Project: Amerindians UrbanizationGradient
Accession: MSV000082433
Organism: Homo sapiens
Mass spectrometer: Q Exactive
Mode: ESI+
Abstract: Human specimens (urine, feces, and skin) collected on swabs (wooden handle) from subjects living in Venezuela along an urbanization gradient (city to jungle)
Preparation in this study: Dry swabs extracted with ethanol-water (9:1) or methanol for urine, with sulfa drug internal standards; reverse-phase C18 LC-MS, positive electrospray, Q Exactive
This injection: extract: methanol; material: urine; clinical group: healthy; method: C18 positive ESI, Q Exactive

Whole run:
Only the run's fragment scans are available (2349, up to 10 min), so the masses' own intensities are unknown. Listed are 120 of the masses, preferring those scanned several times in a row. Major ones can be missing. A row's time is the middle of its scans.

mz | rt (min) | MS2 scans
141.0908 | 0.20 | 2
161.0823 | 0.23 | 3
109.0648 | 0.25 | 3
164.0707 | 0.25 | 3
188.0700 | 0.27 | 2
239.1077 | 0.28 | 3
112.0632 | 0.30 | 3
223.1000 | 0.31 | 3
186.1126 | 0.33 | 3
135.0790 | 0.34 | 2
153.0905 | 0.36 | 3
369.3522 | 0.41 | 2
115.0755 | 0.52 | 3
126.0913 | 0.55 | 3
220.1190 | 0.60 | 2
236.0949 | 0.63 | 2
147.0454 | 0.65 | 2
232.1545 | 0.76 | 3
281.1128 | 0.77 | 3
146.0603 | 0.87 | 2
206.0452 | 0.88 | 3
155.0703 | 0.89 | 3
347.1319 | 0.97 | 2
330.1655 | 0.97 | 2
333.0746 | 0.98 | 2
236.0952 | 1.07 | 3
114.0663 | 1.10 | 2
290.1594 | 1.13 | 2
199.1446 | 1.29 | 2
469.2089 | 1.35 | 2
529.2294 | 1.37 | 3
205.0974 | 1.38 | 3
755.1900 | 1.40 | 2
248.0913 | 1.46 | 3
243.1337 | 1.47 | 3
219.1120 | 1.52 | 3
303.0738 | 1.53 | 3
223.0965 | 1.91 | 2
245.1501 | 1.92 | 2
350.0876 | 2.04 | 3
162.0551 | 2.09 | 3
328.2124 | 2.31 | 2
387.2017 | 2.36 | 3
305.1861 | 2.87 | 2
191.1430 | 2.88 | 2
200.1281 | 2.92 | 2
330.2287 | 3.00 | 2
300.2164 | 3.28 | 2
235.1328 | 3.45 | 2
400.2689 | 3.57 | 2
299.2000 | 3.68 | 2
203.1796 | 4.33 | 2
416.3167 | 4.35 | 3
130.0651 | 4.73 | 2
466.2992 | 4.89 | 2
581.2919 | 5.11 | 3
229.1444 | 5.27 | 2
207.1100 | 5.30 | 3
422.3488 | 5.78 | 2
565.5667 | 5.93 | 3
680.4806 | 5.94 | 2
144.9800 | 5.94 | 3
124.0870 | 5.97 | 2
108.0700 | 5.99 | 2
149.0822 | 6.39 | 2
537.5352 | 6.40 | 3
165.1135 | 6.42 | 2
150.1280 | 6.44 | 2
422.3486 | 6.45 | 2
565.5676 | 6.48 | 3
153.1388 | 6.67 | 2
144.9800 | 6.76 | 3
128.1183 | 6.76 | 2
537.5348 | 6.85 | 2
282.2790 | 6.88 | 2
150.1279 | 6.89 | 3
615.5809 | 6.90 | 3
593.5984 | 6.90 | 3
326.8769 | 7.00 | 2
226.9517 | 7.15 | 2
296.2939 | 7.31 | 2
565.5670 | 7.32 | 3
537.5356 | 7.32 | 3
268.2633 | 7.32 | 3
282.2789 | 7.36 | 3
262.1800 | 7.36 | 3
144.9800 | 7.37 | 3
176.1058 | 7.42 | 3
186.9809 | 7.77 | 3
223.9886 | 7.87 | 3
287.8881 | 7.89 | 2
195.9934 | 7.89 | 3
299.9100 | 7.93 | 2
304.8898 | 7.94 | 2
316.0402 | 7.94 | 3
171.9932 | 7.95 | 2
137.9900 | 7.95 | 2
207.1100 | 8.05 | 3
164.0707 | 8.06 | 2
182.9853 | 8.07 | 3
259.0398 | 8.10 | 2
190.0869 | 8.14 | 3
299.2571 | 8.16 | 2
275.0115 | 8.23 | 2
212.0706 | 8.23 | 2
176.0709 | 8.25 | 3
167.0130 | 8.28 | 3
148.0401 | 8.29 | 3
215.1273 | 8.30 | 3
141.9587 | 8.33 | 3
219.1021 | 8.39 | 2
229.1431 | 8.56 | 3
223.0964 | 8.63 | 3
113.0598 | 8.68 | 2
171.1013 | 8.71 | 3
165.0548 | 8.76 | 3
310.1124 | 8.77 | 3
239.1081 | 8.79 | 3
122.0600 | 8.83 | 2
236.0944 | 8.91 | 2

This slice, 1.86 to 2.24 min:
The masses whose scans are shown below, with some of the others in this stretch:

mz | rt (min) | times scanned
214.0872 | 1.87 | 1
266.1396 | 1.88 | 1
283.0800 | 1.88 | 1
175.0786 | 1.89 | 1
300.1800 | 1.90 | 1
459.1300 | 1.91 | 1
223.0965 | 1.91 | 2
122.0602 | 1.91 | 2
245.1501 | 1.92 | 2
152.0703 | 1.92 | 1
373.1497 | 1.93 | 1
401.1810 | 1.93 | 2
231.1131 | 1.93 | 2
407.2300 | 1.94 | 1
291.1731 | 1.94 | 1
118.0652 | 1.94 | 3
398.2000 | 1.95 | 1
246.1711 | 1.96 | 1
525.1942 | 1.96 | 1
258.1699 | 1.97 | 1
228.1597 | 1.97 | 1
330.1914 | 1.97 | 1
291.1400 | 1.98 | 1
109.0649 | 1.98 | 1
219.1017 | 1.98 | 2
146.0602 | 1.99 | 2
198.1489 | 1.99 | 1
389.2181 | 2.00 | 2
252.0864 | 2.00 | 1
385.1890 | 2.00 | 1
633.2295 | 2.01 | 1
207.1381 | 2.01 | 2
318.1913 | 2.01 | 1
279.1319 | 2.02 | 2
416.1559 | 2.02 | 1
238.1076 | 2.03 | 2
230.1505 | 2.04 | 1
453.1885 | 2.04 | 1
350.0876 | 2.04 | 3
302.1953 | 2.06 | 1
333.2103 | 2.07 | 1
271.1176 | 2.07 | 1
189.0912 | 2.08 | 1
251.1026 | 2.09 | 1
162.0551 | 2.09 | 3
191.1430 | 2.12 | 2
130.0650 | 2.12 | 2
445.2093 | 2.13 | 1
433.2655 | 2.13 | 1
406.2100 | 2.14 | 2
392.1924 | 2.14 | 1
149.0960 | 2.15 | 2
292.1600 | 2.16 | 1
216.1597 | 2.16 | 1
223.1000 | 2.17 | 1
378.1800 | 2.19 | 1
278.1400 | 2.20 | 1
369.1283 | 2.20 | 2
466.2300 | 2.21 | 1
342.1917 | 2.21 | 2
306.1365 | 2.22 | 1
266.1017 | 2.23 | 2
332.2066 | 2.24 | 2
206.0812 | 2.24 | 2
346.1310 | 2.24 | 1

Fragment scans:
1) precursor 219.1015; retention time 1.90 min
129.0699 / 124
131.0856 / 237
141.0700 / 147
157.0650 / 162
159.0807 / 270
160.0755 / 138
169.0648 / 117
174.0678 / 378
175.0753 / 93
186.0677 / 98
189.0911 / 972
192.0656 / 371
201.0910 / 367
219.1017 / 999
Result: Composition C13H15O3+; not identified further. Estimated probability 1.00.
Peaks:
- 129.0699 = C10H9+ (loss of C3H6O3)
- 131.0856 = C10H11+ (loss of C3H4O3)
- 141.0700 = C11H9+ (loss of C2H6O3)
- 157.0650 = C11H9O+ (loss of C2H6O2)
- 159.0807 = C11H11O+ (loss of C2H4O2)
- 169.0648 = C12H9O+
- 174.0678 = C11H10O2+•
- 175.0753 = C11H11O2+ (loss of C2H4O)
- 186.0677 = C12H10O2+•
- 189.0911 = C12H13O2+ (loss of CH2O)
- 201.0910 = C13H13O2+ (loss of H2O)
- 219.1017 = C13H15O3+ (precursor)

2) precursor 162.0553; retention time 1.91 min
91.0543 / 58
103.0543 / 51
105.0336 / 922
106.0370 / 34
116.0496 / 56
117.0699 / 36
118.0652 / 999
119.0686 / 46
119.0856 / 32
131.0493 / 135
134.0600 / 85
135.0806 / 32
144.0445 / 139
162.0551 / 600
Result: Composition C9H8NO2+; not identified further. Estimated probability 0.99.
Peaks:
- 91.0543 = C7H7+ (loss of C2HNO2)
- 103.0543 = C8H7+ (loss of CHNO2)
- 105.0336 = C7H5O+ (loss of C2H3NO)
- 116.0496 = C8H6N+ (loss of CH2O2)
- 118.0652 = C8H8N+ (loss of CO2)
- 134.0600 = C8H8NO+ (loss of CO)
- 144.0445 = C9H6NO+ (loss of H2O)
- 162.0551 = C9H8NO2+ (precursor)

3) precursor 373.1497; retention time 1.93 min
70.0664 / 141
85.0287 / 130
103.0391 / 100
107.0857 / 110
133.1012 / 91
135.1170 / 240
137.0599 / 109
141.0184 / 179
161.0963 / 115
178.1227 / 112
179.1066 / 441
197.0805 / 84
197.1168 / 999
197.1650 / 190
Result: Precursor loses C6H8O6 to 197.1168. Small ions: 135.1170 C10H15+, 133.1012 C10H13+, 107.0857 C8H11+, 103.0391 C4H7O3+, 85.0287 C4H5O2+.

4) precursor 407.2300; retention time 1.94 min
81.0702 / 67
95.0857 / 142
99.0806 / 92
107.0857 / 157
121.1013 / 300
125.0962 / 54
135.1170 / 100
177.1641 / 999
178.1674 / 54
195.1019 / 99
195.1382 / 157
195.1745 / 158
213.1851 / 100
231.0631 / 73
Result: Likely formula C19H34O9 ([M+H]+, ion C19H35O9+). Estimated probability 0.95.
Peaks:
- 81.0702 = C6H9+
- 95.0857 = C7H11+
- 99.0806 = C6H11O+
- 107.0857 = C8H11+
- 121.1013 = C9H13+
- 125.0962 = C8H13O+
- 135.1170 = C10H15+
- 177.1641 = C13H21+
- 195.1019 = C11H15O3+
- 195.1382 = C12H19O2+
- 195.1745 = C13H23O+
- 213.1851 = C13H25O2+

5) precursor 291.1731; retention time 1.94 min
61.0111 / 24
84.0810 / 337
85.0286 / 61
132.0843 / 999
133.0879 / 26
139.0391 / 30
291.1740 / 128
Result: Likely formula C13H26N2O3S ([M+H]+, ion C13H27N2O3S+). Estimated probability 0.99.
Peaks:
- 84.0810 = C5H10N+
- 85.0286 = C4H5O2+
- 132.0843 = C6H14NS+
- 291.1740 = C13H27N2O3S+ (precursor)

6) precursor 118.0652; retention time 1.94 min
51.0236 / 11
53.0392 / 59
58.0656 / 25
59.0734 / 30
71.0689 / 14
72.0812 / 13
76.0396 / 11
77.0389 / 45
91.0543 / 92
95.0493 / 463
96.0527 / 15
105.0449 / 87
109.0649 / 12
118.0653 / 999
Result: Composition C8H8N+; not identified further.

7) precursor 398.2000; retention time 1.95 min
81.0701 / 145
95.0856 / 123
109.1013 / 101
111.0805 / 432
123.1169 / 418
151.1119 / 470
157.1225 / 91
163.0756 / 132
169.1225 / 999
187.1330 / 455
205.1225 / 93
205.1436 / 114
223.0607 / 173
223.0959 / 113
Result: Tentative composition C16H32NO10+. This ion alone may not settle the call. Estimated probability 0.53.
Peaks:
- 81.0701 = C6H9+
- 95.0856 = C7H11+
- 109.1013 = C8H13+
- 111.0805 = C7H11O+
- 123.1169 = C9H15+
- 151.1119 = C10H15O+
- 157.1225 = C9H17O2+
- 163.0756 = C10H11O2+
- 169.1225 = C10H17O2+
- 187.1330 = C10H19O3+
- 205.1225 = C13H17O2+
- 205.1436 = C10H21O4+

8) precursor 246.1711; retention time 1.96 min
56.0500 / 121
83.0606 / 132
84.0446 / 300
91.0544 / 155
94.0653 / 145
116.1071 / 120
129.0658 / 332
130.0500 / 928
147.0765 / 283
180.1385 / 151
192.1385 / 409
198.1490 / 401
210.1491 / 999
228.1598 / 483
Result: Composition C12H24NO4+; not identified further. Estimated probability 0.99.
Peaks:
- 56.0500 = C3H6N+
- 84.0446 = C4H6NO+
- 91.0544 = C7H7+
- 94.0653 = C6H8N+
- 116.1071 = C6H14NO+
- 130.0500 = C5H8NO3+
- 180.1385 = C11H18NO+
- 192.1385 = C12H18NO+ (loss of 3 H2O)
- 198.1490 = C11H20NO2+ (loss of CH4O2)
- 210.1491 = C12H20NO2+ (loss of 2 H2O)
- 228.1598 = C12H22NO3+ (loss of H2O)

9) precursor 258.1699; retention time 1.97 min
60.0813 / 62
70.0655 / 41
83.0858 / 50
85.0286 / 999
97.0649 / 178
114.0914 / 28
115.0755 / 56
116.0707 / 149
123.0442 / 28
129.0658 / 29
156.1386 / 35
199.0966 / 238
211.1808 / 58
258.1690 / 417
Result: Fragments are those of a acylcarnitine. Mass fits CAR 6:1, C13H23NO4, as [M+H]+. Double-bond position and branching are not determined.
Peaks:
- 60.0813 = C3H10N+
- 70.0655 = C4H8N+
- 83.0858 = C6H11+
- 85.0286 = C4H5O2+
- 97.0649 = C6H9O+
- 115.0755 = C6H11O2+
- 116.0707 = C5H10NO2+
- 199.0966 = C10H15O4+ (loss of C3H9N)
- 258.1690 = C13H24NO4+ (precursor)

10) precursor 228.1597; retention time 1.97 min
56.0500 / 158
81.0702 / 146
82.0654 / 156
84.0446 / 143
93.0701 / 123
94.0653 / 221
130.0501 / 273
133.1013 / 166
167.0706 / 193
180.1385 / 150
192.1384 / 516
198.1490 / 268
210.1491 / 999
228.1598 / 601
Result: Composition C12H22NO3+; not identified further. Estimated probability 1.00.
Peaks:
- 56.0500 = C3H6N+
- 81.0702 = C6H9+
- 82.0654 = C5H8N+
- 84.0446 = C4H6NO+
- 93.0701 = C7H9+
- 94.0653 = C6H8N+
- 130.0501 = C5H8NO3+ (loss of C7H14)
- 133.1013 = C10H13+
- 180.1385 = C11H18NO+ (loss of CH4O2)
- 192.1384 = C12H18NO+ (loss of 2 H2O)
- 198.1490 = C11H20NO2+ (loss of CH2O)
- 210.1491 = C12H20NO2+ (loss of H2O)
- 228.1598 = C12H22NO3+ (precursor)

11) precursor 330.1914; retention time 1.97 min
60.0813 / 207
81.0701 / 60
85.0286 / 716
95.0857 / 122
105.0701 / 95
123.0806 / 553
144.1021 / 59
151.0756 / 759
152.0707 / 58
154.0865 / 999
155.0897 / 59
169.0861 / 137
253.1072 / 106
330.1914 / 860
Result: Fragments are those of a acylcarnitine. Mass fits CAR 9:2;O2, C16H27NO6, as [M+H]+.
Peaks:
- 60.0813 = C3H10N+
- 81.0701 = C6H9+
- 85.0286 = C4H5O2+
- 95.0857 = C7H11+
- 105.0701 = C8H9+
- 123.0806 = C8H11O+
- 144.1021 = C7H14NO2+
- 151.0756 = C9H11O2+
- 152.0707 = C8H10NO2+
- 154.0865 = C8H12NO2+
- 169.0861 = C9H13O3+
- 253.1072 = C13H17O5+
- 330.1914 = C16H28NO6+ (precursor)

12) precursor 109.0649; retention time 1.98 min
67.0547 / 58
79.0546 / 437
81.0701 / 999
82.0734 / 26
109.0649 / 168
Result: Composition C7H9O+; not identified further. Estimated probability 1.00.
Peaks:
- 67.0547 = C5H7+ (loss of C2H2O)
- 79.0546 = C6H7+ (loss of CH2O)
- 81.0701 = C6H9+ (loss of CO)
- 109.0649 = C7H9O+ (precursor)

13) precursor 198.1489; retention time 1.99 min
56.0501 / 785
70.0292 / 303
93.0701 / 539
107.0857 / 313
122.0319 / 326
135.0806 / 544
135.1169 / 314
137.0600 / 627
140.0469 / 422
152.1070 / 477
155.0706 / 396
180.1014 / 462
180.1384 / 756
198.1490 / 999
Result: Composition C11H20NO2+; not identified further. Estimated probability 0.98.
Peaks:
- 56.0501 = C3H6N+
- 70.0292 = C3H4NO+
- 93.0701 = C7H9+
- 107.0857 = C8H11+ (loss of C3H9NO2)
- 135.0806 = C9H11O+
- 135.1169 = C10H15+ (loss of CH5NO2)
- 152.1070 = C9H14NO+ (loss of C2H6O)
- 180.1384 = C11H18NO+ (loss of H2O)
- 198.1490 = C11H20NO2+ (precursor)

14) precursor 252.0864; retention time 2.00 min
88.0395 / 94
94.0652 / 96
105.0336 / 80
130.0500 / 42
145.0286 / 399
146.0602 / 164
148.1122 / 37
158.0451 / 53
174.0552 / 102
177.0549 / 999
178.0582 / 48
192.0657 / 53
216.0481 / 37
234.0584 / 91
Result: Likely formula C12H13NO5 ([M+H]+, ion C12H14NO5+). Estimated probability 0.97.
Peaks:
- 88.0395 = C3H6NO2+
- 94.0652 = C6H8N+
- 105.0336 = C7H5O+
- 130.0500 = C5H8NO3+
- 145.0286 = C9H5O2+
- 146.0602 = C9H8NO+
- 158.0451 = C6H8NO4+ (loss of C6H6O)
- 174.0552 = C10H8NO2+ (loss of C2H6O3)
- 177.0549 = C10H9O3+ (loss of C2H5NO2)
- 192.0657 = C10H10NO3+ (loss of C2H4O2)
Possible structures for C12H13NO5 [M+H]+ (probability):
- 40% N-feruloylglycine, COc1cc(C=CC(=O)NCC(=O)O)ccc1O
- 4% COc1cc(C=CC(=O)O)ccc1OC(=O)CN (in silico)
- 56% something else

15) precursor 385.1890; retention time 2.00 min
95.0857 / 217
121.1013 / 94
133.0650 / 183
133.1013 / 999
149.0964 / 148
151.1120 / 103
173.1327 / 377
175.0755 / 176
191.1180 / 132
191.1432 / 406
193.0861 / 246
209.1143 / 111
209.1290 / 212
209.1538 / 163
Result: Small ions: 173.1327 C13H17+, 151.1120 C10H15O+, 149.0964 C10H13O+, 133.1013 C10H13+, 121.1013 C9H13+, 95.0857 C7H11+.

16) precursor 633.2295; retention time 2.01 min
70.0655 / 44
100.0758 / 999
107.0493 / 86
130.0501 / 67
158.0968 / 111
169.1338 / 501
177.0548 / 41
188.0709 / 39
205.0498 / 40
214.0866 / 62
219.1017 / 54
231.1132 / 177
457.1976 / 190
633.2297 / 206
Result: Precursor loses C6H8O6 to 457.1976. Small ions: 169.1338 C9H17N2O+, 158.0968 C11H12N+, 130.0501 C5H8NO3+, 107.0493 C7H7O+, 100.0758 C5H10NO+. Formula candidates: C30H37N2O13+, score 0.35.

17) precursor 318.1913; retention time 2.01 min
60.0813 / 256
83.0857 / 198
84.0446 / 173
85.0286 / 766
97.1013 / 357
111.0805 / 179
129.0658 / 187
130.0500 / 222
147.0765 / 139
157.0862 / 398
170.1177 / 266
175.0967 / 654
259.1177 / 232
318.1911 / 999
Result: [M+H]+ of CAR 8:1;O2, C15H27NO6 (rule-based lipid annotation). The places of the oxygens and of any double bond are not determined.
Peaks:
- 60.0813 = C3H10N+
- 83.0857 = C6H11+
- 84.0446 = C4H6NO+
- 85.0286 = C4H5O2+
- 97.1013 = C7H13+
- 111.0805 = C7H11O+
- 130.0500 = C5H8NO3+
- 157.0862 = C8H13O3+
- 170.1177 = C9H16NO2+
- 175.0967 = C8H15O4+
- 259.1177 = C12H19O6+ (loss of C3H9N)
- 318.1911 = C15H28NO6+ (precursor)

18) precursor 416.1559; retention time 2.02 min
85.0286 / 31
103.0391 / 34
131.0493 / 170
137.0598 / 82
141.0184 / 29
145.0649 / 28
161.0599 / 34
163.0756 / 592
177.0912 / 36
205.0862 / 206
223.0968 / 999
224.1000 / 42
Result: Likely formula C18H22O10 ([M+NH4]+, ion C18H26NO10+). Estimated probability 0.99. Class: Organooxygen compounds.
Peaks:
- 131.0493 = C9H7O+
- 137.0598 = C8H9O2+
- 163.0756 = C10H11O2+
- 205.0862 = C12H13O3+
- 223.0968 = C12H15O4+
Possible structures for C18H22O10 [M+NH4]+ (probability):
- 25% COc1cc(CC2CCC(=O)O2)ccc1OC1OC(C(=O)O)C(O)C(O)C1O
- 7% COc1ccc(CC2CCC(=O)O2)cc1OC1OC(C(=O)O)C(O)C(O)C1O
- 68% something else

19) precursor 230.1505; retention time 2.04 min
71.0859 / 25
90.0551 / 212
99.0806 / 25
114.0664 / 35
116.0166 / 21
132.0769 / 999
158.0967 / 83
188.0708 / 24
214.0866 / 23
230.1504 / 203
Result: Likely formula C10H19N3O3 ([M+H]+, ion C10H20N3O3+). Estimated probability 0.96.
Peaks:
- 90.0551 = C3H8NO2+
- 132.0769 = C4H10N3O2+ (loss of C6H10O)
- 230.1504 = C10H20N3O3+ (precursor)

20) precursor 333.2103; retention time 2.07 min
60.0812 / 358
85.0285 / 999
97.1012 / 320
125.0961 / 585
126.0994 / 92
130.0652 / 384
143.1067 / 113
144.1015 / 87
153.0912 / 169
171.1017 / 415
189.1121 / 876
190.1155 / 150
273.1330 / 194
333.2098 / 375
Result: A weak lead: CAR 9:1;O2, C16H29NO6, [M+H]+. The selected precursor is its M+1 isotope peak. Estimated probability 0.59.

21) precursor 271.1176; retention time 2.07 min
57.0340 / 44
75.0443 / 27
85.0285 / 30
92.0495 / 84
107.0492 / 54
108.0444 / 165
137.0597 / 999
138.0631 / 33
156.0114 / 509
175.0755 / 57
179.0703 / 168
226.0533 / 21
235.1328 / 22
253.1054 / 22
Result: Likely formula C13H18O6 ([M+H]+, ion C13H19O6+). Estimated probability 0.94.
Peaks:
- 57.0340 = C3H5O+
- 107.0492 = C7H7O+
- 137.0597 = C8H9O2+
- 175.0755 = C11H11O2+
- 179.0703 = C10H11O3+ (loss of C3H8O3)
Possible structures for C13H18O6 [M+H]+ (probability):
- 12% COc1cc(CCC(=O)OCC(O)CO)ccc1O (in silico)
- 4% COc1cc(CCC(=O)OC(CO)CO)ccc1O (in silico)
- 84% something else

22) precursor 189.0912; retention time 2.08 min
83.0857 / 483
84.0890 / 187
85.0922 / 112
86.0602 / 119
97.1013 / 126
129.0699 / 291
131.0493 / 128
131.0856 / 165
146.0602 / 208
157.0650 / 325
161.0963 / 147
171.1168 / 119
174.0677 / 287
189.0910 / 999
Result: Composition C12H13O2+; not identified further.

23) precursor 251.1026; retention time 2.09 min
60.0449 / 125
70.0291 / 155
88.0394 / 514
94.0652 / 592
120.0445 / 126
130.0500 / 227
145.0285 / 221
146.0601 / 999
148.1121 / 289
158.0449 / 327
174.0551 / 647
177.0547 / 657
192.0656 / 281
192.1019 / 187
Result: Level 3: C12H14N2O4 | [M+H]+ | CC(=O)NC(CC(=O)c1ccccc1N)C(=O)O or isomer.
Peaks:
- 60.0449 = C2H6NO+
- 70.0291 = C3H4NO+
- 88.0394 = C3H6NO2+
- 94.0652 = C6H8N+
- 120.0445 = C7H6NO+
- 130.0500 = C5H8NO3+
- 146.0601 = C9H8NO+
- 158.0449 = C6H8NO4+ (loss of C6H7N)
- 174.0551 = C10H8NO2+ (loss of C2H7NO2)
- 192.0656 = C10H10NO3+ (loss of C2H5NO)

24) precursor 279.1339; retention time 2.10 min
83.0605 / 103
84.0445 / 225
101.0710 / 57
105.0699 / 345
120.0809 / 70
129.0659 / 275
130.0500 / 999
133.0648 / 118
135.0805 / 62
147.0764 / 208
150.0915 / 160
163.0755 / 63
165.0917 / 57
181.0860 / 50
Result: Likely formula C14H18N2O4 ([M+H]+, ion C14H19N2O4+). Estimated probability 0.97.
Peaks:
- 83.0605 = C4H7N2+
- 84.0445 = C4H6NO+
- 101.0710 = C4H9N2O+
- 105.0699 = C8H9+
- 120.0809 = C8H10N+
- 129.0659 = C5H9N2O2+
- 130.0500 = C5H8NO3+
- 133.0648 = C9H9O+
- 135.0805 = C9H11O+
- 147.0764 = C5H11N2O3+
- 150.0915 = C9H12NO+
- 163.0755 = C10H11O2+
- 165.0917 = C10H13O2+
- 181.0860 = C10H13O3+ (loss of C4H6N2O)

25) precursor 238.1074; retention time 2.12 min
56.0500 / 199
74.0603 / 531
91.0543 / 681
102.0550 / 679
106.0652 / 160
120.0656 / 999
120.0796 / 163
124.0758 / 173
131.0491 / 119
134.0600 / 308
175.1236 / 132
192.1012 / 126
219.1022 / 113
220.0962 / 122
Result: C12H15NO4, [M+H]+: CC(O)C(NC(=O)Cc1ccccc1)C(=O)O or an isomer (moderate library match).
Peaks:
- 56.0500 = C3H6N+
- 74.0603 = C3H8NO+
- 91.0543 = C7H7+
- 102.0550 = C4H8NO2+
- 120.0656 = C4H10NO3+
- 192.1012 = C11H14NO2+ (loss of CH2O2)
- 220.0962 = C12H14NO3+ (loss of H2O)

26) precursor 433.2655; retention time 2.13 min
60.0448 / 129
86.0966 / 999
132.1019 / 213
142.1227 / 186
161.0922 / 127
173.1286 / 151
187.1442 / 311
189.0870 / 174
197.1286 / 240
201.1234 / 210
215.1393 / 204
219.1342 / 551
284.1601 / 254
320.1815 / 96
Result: Likely formula C19H36N4O7 ([M+H]+, ion C19H37N4O7+). Estimated probability 0.99.
Peaks:
- 60.0448 = C2H6NO+
- 86.0966 = C5H12N+
- 132.1019 = C6H14NO2+
- 142.1227 = C8H16NO+
- 161.0922 = C6H13N2O3+
- 173.1286 = C8H17N2O2+
- 187.1442 = C9H19N2O2+
- 189.0870 = C7H13N2O4+
- 197.1286 = C10H17N2O2+
- 201.1234 = C9H17N2O3+
- 215.1393 = C10H19N2O3+
- 219.1342 = C9H19N2O4+
- 284.1601 = C13H22N3O4+
- 320.1815 = C13H26N3O6+

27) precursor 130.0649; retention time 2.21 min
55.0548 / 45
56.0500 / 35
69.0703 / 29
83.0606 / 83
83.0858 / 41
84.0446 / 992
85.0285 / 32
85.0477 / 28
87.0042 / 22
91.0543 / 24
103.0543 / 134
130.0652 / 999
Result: Tentative composition C9H8N+. May be an in-source fragment.

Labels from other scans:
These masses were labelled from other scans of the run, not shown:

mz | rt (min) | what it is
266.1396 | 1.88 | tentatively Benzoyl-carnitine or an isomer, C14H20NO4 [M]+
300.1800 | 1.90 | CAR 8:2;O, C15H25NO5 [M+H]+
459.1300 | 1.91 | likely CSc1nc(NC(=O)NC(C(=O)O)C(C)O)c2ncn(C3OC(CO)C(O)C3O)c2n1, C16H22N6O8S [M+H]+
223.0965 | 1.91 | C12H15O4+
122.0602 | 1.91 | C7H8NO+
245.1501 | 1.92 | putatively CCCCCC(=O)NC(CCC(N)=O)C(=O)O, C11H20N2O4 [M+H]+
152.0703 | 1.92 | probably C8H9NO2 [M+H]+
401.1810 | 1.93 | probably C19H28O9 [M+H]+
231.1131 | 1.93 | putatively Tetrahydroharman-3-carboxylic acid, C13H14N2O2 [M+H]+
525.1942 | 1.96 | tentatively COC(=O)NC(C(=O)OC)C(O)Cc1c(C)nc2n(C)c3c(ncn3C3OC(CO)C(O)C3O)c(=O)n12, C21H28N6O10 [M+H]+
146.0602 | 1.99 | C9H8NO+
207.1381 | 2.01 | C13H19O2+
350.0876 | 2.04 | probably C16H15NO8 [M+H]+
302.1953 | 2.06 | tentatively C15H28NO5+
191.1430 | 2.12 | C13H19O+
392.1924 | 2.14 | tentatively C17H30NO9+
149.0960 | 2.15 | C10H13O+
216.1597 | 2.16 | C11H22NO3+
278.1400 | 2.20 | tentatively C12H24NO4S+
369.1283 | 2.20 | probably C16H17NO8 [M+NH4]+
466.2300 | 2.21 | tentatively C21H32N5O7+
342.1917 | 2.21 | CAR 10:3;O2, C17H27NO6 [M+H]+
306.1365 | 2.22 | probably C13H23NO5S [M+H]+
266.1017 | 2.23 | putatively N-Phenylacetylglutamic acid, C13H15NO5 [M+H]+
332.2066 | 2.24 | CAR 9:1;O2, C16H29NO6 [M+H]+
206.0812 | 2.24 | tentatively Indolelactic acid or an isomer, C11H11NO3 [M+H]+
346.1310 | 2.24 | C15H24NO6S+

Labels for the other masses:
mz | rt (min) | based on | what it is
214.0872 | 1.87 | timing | probably [M+H-NH3]+ of the molecule that gives 231.1131 (putatively Tetrahydroharman-3-carboxylic acid)
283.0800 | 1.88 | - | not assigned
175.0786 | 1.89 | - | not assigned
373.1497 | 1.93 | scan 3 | not assigned
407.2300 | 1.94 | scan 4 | probably C19H34O9 [M+H]+
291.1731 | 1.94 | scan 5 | probably C13H26N2O3S [M+H]+
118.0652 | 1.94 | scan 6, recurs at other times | probably C8H8N+ (perhaps background, or a peak's tail)
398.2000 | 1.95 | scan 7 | tentatively C16H32NO10+
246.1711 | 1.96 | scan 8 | C12H24NO4+
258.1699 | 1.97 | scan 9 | CAR 6:1, C13H23NO4 [M+H]+
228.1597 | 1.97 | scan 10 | C12H22NO3+
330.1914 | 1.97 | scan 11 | CAR 9:2;O2, C16H27NO6 [M+H]+
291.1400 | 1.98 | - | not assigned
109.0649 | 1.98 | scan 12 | C7H9O+
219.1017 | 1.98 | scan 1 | C13H15O3+
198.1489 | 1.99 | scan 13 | C11H20NO2+
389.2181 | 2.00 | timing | probably [M+H-H2O]+ of the molecule that gives 407.2300 (C19H34O9)
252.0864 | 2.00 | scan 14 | probably C12H13NO5 [M+H]+
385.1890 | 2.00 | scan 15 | not assigned
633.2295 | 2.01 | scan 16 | not assigned
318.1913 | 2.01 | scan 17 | CAR 8:1;O2, C15H27NO6 [M+H]+
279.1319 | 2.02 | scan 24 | probably C14H18N2O4 [M+H]+
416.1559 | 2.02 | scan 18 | probably C18H22O10 [M+NH4]+
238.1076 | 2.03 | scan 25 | tentatively CC(O)C(NC(=O)Cc1ccccc1)C(=O)O or an isomer, C12H15NO4 [M+H]+
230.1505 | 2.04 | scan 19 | probably C10H19N3O3 [M+H]+
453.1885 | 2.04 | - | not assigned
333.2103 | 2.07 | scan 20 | perhaps an isotope peak of C16H30NO6+
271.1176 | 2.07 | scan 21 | probably C13H18O6 [M+H]+
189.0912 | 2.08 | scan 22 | probably C12H13O2+
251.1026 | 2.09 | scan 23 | tentatively CC(=O)NC(CC(=O)c1ccccc1N)C(=O)O or an isomer, C12H14N2O4 [M+H]+
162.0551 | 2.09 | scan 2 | C9H8NO2+
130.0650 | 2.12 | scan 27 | tentatively C9H8N+
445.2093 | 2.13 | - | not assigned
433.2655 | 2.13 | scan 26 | probably C19H36N4O7 [M+H]+
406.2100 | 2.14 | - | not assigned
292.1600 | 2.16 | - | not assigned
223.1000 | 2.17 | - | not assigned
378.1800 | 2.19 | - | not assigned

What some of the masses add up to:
- At 1.93 min, 2 masses probably come from one molecule, putatively Tetrahydroharman-3-carboxylic acid (C13H14N2O2): 231.1131 [M+H]+ and 214.0872 [M+H-NH3]+.
- At 1.94 min, 2 masses probably come from one molecule, C19H34O9: 407.2300 [M+H]+ and 389.2181 [M+H-H2O]+.